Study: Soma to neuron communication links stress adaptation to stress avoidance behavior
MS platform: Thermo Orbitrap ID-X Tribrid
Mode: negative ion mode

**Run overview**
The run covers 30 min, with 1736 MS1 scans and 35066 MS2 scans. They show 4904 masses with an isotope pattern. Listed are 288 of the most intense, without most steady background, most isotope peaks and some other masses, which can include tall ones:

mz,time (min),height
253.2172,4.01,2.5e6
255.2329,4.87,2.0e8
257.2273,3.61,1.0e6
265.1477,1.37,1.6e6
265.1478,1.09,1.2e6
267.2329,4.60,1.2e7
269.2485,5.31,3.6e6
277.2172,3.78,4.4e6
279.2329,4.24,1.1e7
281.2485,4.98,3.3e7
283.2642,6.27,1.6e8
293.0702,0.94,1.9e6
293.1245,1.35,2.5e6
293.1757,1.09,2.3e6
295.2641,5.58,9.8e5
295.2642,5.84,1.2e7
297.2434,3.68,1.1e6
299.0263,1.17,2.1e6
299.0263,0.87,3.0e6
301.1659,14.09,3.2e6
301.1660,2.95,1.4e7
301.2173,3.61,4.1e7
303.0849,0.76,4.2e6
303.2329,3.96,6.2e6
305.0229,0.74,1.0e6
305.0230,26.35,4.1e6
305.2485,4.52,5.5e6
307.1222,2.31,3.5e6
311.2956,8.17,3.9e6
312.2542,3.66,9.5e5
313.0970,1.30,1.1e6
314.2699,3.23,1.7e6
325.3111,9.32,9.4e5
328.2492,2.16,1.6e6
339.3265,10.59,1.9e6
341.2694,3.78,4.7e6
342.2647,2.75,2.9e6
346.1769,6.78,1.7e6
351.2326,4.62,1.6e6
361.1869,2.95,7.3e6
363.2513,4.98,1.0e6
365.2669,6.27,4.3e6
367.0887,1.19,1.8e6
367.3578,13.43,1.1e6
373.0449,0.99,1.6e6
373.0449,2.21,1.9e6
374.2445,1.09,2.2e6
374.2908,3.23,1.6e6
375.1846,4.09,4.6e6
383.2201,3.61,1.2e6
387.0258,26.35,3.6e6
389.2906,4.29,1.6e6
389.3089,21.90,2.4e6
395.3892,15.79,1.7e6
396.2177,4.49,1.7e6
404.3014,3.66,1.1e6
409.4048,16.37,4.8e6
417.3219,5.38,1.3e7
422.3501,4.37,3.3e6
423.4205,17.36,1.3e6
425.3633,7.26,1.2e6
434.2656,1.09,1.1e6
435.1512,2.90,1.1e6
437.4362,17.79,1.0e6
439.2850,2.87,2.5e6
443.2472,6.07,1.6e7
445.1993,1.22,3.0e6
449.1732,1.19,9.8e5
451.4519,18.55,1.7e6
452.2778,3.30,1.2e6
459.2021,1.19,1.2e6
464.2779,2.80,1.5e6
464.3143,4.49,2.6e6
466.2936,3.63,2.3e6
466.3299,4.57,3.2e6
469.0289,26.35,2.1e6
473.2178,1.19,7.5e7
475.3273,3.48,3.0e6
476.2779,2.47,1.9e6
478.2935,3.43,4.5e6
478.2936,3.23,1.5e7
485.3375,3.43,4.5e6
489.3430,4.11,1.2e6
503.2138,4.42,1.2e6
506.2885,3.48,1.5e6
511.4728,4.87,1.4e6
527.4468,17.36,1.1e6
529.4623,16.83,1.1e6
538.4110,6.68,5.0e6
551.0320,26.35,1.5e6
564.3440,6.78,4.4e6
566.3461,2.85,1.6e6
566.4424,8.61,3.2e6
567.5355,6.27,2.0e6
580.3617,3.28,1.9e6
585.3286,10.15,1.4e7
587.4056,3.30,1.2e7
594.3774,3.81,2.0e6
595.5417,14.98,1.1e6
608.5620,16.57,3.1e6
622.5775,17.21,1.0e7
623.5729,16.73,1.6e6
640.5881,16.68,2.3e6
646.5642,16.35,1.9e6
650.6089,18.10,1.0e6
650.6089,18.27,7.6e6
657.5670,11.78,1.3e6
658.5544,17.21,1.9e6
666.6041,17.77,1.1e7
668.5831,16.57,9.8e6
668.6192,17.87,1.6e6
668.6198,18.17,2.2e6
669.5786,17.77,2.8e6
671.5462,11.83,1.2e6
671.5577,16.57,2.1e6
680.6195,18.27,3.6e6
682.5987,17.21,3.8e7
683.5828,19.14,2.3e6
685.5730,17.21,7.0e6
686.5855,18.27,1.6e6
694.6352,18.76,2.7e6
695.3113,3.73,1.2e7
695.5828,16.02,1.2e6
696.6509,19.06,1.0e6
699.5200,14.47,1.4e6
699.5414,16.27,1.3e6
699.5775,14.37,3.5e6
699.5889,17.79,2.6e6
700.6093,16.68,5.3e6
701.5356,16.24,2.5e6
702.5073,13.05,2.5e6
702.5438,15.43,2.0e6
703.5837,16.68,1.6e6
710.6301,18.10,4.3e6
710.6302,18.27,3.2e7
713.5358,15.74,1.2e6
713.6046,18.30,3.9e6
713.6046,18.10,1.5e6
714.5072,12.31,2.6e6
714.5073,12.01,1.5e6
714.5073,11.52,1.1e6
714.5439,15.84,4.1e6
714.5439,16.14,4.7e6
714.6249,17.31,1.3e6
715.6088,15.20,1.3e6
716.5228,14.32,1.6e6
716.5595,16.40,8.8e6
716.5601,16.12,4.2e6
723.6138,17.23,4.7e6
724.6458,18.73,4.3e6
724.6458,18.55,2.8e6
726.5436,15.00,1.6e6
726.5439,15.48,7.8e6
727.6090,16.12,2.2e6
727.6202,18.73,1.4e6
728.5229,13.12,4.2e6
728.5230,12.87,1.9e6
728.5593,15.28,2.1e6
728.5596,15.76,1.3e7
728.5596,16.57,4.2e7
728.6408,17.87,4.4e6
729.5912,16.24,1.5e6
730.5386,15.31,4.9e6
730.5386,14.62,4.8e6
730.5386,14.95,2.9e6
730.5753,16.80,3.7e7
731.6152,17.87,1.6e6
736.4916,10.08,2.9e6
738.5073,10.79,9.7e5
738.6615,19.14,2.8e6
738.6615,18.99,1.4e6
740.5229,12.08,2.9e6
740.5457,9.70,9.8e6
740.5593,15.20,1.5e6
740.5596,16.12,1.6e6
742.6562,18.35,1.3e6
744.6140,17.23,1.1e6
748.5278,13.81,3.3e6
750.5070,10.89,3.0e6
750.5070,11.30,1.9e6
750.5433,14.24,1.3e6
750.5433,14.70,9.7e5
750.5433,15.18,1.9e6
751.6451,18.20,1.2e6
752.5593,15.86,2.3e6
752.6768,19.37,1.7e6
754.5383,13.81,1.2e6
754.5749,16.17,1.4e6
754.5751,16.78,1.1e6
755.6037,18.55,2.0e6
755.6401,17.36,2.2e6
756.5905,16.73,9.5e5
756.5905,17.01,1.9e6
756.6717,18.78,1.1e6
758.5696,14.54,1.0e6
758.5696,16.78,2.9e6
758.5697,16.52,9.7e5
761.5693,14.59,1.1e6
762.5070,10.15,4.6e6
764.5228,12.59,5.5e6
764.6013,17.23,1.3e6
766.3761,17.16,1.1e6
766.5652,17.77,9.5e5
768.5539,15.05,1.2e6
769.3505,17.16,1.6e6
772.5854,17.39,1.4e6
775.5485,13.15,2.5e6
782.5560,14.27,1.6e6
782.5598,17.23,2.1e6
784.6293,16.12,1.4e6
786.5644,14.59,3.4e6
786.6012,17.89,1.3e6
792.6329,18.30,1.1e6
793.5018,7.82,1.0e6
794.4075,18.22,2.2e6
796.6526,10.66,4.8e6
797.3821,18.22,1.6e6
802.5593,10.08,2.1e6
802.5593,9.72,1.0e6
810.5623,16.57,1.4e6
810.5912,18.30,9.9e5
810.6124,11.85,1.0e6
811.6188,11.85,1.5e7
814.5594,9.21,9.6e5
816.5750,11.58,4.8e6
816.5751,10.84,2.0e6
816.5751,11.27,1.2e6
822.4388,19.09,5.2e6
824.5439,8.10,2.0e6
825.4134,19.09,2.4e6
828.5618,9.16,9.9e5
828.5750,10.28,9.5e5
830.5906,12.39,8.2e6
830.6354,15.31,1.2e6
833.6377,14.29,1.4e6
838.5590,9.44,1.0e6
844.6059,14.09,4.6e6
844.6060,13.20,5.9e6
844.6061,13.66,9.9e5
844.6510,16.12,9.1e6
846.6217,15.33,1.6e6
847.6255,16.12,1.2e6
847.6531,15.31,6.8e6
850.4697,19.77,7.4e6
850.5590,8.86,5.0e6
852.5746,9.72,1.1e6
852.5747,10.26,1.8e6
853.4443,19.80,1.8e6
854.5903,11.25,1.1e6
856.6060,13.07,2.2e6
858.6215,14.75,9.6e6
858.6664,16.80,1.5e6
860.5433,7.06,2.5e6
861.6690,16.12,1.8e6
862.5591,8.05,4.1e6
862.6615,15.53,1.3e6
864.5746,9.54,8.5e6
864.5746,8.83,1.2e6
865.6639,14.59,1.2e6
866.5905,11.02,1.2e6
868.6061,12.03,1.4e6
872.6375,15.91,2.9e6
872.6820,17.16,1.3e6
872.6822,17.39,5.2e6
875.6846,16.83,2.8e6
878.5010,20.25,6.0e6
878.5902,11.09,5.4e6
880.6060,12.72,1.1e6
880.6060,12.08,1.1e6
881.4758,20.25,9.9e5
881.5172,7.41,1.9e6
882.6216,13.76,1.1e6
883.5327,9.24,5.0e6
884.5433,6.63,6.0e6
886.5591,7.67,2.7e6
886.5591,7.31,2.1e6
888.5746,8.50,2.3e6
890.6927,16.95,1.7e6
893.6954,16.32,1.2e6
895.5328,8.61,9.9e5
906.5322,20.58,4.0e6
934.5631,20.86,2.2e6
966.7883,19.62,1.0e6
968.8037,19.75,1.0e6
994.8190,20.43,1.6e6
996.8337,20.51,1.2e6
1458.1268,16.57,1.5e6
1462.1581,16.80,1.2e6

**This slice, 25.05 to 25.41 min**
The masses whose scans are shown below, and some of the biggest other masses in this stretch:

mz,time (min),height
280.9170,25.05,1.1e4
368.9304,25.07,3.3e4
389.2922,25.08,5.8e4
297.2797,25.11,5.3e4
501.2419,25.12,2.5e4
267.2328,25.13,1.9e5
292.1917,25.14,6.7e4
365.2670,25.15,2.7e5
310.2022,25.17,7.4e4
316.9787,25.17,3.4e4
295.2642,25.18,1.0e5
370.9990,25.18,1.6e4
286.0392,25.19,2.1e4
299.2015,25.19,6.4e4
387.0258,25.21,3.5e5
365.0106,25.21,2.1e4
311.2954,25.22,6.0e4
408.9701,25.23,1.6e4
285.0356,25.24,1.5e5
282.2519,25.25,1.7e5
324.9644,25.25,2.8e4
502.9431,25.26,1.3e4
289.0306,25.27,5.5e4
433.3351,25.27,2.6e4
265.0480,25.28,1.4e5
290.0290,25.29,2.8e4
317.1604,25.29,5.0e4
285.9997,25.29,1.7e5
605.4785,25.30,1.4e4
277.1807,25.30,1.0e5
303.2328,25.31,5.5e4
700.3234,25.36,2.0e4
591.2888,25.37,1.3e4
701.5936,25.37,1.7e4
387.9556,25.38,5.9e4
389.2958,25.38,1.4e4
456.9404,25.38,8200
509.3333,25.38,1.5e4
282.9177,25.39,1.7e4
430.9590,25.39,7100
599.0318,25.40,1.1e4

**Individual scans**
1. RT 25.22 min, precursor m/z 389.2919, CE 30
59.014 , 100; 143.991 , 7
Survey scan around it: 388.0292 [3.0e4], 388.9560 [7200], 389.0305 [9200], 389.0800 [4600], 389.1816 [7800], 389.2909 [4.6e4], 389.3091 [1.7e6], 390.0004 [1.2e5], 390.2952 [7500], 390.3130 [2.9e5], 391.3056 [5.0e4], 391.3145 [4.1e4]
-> Ion formula C21H41O6-; adduct and structure open. This scan alone may not settle the call. (p = 0.91) The spectrum may be mixed.
Fragment ions:
59.014 = C2H3O2-

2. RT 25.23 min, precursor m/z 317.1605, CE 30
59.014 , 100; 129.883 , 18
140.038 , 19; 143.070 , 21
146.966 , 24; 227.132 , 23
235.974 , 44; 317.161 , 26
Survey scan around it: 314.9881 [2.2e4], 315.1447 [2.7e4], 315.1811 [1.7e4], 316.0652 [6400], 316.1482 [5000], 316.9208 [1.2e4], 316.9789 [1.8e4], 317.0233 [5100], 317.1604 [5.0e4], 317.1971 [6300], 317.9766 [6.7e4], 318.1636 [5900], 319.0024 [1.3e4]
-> Tentative composition C15H25O7-. This scan alone may not settle the call. Much of the strong signal is not assigned to this ion.

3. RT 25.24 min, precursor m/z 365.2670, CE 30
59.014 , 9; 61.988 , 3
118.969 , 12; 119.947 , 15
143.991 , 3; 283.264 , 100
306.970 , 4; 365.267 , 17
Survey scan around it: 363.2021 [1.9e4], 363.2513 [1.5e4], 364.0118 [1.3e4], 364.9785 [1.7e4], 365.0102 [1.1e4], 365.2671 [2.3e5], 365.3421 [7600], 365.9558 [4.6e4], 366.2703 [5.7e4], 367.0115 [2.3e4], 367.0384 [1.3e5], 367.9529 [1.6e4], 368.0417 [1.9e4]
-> Tentative composition C20H38NaO4-. Another ion of the same compound would help confirm this. (p = 0.81).
Fragment ions:
59.014 = C2H3O2-
283.264 = C18H35O2- (loss of C2H3NaO2)
365.267 = C20H38NaO4- precursor

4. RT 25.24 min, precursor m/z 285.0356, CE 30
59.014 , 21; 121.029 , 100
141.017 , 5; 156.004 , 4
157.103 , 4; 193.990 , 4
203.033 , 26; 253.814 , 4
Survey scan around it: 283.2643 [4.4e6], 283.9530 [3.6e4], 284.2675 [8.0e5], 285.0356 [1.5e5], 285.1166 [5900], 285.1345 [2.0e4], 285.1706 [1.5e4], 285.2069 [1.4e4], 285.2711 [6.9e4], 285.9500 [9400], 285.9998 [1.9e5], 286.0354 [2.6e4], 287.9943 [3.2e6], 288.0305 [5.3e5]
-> Candidate ion formulas, none certain: C10H9N2O8- 0.21; C13H14ClO3S- 0.08. The spectrum may be mixed.

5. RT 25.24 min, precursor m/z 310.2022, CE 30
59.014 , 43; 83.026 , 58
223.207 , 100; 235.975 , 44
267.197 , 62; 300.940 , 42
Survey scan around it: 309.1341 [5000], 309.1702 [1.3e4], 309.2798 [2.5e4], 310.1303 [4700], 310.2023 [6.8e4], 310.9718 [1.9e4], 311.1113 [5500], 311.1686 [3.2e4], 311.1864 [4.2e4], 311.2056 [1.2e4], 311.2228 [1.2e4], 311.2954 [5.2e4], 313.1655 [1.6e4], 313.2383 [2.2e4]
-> Tentative composition C17H28NO4-. This scan alone may not settle the call. (p = 0.70).
Fragment ions:
59.014 = C2H3O2-
223.207 = C15H27O- (loss of C2HNO3)
267.197 = C16H27O3- (loss of HNCO)

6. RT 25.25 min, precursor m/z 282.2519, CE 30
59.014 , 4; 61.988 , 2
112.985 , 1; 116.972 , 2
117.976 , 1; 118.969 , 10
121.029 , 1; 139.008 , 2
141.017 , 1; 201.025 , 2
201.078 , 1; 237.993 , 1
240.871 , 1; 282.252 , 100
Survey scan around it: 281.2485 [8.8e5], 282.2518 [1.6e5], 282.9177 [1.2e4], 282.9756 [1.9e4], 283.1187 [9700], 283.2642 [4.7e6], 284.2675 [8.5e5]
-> Tentative composition C18H33O2-. The selected precursor is its M+1 isotope peak.

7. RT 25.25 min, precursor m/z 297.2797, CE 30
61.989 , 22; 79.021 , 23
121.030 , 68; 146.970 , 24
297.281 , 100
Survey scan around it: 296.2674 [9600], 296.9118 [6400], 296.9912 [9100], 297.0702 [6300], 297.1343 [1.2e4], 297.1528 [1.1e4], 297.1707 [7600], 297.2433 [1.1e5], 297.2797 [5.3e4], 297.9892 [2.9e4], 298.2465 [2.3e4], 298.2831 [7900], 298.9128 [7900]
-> Tentative composition C19H37O2-. The spectrum may be mixed.

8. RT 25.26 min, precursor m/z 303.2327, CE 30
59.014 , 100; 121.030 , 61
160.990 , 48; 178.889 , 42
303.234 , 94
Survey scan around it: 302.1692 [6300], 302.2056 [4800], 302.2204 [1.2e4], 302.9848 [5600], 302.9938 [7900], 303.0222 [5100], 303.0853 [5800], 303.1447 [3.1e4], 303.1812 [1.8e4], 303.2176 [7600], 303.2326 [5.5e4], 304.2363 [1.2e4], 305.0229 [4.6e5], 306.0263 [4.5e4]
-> Likely formula C20H32O2 ([M-H]-, ion C20H31O2-). (p = 0.73) The spectrum may be mixed.
Fragment ions:
59.014 = C2H3O2-
121.030 = C7H5O2-
303.234 = C20H31O2- precursor

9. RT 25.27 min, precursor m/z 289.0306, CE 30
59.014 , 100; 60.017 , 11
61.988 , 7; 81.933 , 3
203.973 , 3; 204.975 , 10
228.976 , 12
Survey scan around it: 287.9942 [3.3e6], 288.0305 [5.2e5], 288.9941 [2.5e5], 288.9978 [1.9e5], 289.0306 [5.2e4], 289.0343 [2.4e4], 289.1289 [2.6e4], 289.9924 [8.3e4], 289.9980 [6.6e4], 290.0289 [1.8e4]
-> Candidate ion formulas, none certain: C9H9N2O9- 0.24. The spectrum may be mixed.

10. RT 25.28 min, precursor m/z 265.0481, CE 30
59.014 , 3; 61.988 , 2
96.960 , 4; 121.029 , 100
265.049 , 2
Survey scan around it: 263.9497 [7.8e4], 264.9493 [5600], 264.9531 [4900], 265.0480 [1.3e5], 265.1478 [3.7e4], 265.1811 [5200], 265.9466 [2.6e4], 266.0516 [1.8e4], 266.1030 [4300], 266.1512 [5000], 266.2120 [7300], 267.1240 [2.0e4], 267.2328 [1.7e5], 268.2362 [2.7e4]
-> Candidate ion formulas, none certain: C9H14O7P- 0.86. The first would be C9H15O7P as [M-H]-.

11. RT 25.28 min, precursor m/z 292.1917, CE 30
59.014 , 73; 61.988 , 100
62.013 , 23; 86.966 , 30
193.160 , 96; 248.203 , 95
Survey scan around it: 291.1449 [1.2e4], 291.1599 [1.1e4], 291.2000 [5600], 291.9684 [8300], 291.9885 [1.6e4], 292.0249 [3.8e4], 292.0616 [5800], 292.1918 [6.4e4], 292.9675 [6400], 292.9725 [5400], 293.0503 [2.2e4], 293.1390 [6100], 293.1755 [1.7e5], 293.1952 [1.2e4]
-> Tentative composition C17H26NO3-. Another ion of the same compound would help confirm this. (p = 0.88) The spectrum may be mixed.
Fragment ions:
59.014 = C2H3O2-
193.160 = C13H21O- (loss of C4H5NO2)

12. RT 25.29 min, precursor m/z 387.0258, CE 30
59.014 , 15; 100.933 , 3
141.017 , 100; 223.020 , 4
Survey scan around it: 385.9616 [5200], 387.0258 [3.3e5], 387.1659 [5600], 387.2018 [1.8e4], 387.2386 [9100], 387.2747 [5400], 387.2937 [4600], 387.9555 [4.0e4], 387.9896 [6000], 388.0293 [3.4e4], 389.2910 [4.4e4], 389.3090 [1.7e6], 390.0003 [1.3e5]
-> Likely salt cluster ion: C10H15O10Na4-. (p = 0.89)

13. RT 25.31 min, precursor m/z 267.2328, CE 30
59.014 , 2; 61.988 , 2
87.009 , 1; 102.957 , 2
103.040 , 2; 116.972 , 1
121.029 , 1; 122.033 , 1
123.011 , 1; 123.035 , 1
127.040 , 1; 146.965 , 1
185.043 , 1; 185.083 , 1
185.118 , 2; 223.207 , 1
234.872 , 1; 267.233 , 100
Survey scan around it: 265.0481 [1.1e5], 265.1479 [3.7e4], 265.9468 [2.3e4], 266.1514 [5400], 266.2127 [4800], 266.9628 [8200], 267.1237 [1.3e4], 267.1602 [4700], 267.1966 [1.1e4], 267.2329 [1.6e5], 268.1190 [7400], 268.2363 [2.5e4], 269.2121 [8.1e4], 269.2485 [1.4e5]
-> Tentative composition C17H31O2-.

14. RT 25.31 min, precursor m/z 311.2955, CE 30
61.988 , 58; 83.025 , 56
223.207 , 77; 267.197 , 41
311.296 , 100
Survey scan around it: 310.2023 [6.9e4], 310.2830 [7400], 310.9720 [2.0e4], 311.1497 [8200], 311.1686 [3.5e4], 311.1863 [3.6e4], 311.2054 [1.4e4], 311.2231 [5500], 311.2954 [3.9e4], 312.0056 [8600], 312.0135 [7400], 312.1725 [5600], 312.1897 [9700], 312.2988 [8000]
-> Tentative composition C20H39O2-. The spectrum may be mixed.

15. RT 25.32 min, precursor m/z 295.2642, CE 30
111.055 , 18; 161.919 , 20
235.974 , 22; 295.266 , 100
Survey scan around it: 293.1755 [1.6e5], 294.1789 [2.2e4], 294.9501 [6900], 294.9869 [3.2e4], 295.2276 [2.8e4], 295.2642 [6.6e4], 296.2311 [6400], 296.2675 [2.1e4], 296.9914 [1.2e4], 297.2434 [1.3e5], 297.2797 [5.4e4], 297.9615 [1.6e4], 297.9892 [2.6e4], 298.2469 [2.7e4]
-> Tentative composition C19H35O2-. This scan alone may not settle the call. The spectrum may be mixed.

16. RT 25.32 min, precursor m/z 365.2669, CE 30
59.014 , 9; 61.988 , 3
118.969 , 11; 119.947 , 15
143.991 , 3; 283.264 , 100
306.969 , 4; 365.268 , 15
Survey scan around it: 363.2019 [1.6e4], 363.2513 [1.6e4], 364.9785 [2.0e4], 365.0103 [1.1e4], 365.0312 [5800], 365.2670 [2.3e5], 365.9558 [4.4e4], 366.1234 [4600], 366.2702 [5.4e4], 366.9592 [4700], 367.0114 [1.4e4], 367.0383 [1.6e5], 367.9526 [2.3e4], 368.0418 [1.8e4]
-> Tentative composition C20H38NaO4-. Another ion of the same compound would help confirm this. (p = 0.69).
Fragment ions:
59.014 = C2H3O2-
283.264 = C18H35O2- (loss of C2H3NaO2)
365.268 = C20H38NaO4- precursor

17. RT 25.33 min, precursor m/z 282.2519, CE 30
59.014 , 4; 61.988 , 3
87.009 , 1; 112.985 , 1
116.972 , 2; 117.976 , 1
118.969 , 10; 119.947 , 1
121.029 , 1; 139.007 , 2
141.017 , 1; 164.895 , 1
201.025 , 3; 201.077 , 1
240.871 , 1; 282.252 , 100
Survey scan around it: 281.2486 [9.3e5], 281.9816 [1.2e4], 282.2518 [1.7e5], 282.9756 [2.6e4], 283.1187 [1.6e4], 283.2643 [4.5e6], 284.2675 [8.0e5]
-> Tentative composition C18H33O2-. The selected precursor is its M+1 isotope peak.

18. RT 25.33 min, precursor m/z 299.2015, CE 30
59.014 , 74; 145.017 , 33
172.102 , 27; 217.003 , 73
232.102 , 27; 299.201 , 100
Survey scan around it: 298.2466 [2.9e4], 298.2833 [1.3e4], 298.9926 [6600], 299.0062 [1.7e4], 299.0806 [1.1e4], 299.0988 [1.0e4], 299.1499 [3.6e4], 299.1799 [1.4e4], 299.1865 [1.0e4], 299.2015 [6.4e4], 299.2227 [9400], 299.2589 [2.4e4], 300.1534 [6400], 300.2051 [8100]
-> Tentative composition C20H27O2-. This scan alone may not settle the call. The spectrum may be mixed.

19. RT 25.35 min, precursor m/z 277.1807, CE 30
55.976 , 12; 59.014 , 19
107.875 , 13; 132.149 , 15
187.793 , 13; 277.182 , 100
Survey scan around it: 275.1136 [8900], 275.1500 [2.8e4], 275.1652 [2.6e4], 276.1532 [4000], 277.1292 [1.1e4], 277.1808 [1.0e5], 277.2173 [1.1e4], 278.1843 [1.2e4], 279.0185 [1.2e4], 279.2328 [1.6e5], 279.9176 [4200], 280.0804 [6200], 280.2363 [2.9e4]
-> Tentative composition C17H25O3-.

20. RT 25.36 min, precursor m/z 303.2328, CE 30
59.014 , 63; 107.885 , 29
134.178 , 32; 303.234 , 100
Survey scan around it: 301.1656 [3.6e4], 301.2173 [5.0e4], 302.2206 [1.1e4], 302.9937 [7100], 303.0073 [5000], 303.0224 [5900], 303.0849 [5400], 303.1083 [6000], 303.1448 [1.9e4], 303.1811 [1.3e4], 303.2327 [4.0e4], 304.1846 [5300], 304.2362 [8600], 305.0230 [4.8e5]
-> Likely formula C20H32O2 ([M-H]-, ion C20H31O2-). (p = 0.71) The spectrum may be mixed.
Fragment ions:
59.014 = C2H3O2-
303.234 = C20H31O2- precursor

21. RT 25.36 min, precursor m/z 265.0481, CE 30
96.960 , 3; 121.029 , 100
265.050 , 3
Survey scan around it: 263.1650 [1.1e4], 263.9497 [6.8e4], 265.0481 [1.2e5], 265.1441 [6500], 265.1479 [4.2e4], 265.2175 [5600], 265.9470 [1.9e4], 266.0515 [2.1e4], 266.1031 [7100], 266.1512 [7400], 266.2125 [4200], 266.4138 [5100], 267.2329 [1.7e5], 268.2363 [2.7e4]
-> Candidate ion formulas, none certain: C9H14O7P- 0.72. The first would be C9H15O7P as [M-H]-.

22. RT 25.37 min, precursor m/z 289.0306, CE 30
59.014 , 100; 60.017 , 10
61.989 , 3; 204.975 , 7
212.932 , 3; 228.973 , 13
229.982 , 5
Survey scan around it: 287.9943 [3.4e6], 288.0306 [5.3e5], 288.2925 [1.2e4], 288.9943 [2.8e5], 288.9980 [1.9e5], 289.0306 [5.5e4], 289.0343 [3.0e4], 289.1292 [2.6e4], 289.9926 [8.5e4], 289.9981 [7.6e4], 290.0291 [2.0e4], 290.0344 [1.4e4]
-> Candidate ion formulas, none certain: C9H9N2O9- 0.38. The spectrum may be mixed.

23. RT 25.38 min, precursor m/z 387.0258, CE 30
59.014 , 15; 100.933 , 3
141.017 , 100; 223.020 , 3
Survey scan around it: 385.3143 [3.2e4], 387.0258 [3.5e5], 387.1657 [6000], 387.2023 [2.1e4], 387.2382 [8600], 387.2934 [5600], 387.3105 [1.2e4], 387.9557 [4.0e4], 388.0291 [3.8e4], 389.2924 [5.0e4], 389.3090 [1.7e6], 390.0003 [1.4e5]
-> Likely salt cluster ion: C10H15O10Na4-. (p = 0.86)

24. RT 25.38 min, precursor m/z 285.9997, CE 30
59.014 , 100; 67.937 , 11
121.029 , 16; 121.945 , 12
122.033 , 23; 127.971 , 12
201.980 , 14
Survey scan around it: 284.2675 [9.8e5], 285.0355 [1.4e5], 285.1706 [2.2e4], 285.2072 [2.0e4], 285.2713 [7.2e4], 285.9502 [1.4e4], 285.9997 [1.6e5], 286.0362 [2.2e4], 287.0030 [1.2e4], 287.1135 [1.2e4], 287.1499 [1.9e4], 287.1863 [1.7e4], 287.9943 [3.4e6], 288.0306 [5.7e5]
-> Candidate ion formulas, none certain: C7H10Cl2N3O5- 0.16; C6H10ClN3O6P- 0.12.

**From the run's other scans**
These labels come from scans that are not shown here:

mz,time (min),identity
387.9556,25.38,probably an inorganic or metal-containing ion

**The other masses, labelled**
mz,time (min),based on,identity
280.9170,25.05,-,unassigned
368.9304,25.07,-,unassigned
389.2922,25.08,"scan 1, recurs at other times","probably C21H41O6- (the spectrum may be mixed) (perhaps background, or a peak's tail)"
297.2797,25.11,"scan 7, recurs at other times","tentatively C19H37O2- (the spectrum may be mixed) (perhaps background, or a peak's tail)"
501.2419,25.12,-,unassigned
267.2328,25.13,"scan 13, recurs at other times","tentatively C17H31O2- (perhaps background, or a peak's tail)"
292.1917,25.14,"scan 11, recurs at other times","tentatively C17H26NO3- (the spectrum may be mixed) (perhaps background, or a peak's tail)"
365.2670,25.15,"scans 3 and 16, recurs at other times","tentatively C20H38NaO4- (perhaps background, or a peak's tail)"
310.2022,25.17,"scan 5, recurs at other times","tentatively C17H28NO4- (perhaps background, or a peak's tail)"
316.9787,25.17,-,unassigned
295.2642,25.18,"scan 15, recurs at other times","tentatively C19H35O2- (the spectrum may be mixed) (perhaps background, or a peak's tail)"
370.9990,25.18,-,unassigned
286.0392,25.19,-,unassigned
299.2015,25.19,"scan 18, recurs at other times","tentatively C20H27O2- (the spectrum may be mixed) (perhaps background, or a peak's tail)"
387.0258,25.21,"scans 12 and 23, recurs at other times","probably a salt cluster ion (perhaps background, or a peak's tail)"
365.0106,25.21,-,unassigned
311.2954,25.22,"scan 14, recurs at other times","tentatively C20H39O2- (the spectrum may be mixed) (perhaps background, or a peak's tail)"
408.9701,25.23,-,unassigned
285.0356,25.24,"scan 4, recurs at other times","unassigned (perhaps background, or a peak's tail)"
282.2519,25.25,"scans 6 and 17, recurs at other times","perhaps an isotope peak of C18H33O2- (perhaps background, or a peak's tail)"
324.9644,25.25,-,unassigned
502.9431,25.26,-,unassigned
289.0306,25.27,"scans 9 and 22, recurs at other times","unassigned (perhaps background, or a peak's tail)"
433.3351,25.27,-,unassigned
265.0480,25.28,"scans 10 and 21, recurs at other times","unassigned (perhaps background, or a peak's tail)"
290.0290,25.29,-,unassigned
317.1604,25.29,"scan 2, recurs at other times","tentatively C15H25O7- (the spectrum may be mixed) (perhaps background, or a peak's tail)"
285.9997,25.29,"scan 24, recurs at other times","unassigned (perhaps background, or a peak's tail)"
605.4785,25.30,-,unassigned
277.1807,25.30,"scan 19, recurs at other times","tentatively C17H25O3- (perhaps background, or a peak's tail)"
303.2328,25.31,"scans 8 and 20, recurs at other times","probably C20H32O2 [M-H]- (the spectrum may be mixed) (perhaps background, or a peak's tail)"
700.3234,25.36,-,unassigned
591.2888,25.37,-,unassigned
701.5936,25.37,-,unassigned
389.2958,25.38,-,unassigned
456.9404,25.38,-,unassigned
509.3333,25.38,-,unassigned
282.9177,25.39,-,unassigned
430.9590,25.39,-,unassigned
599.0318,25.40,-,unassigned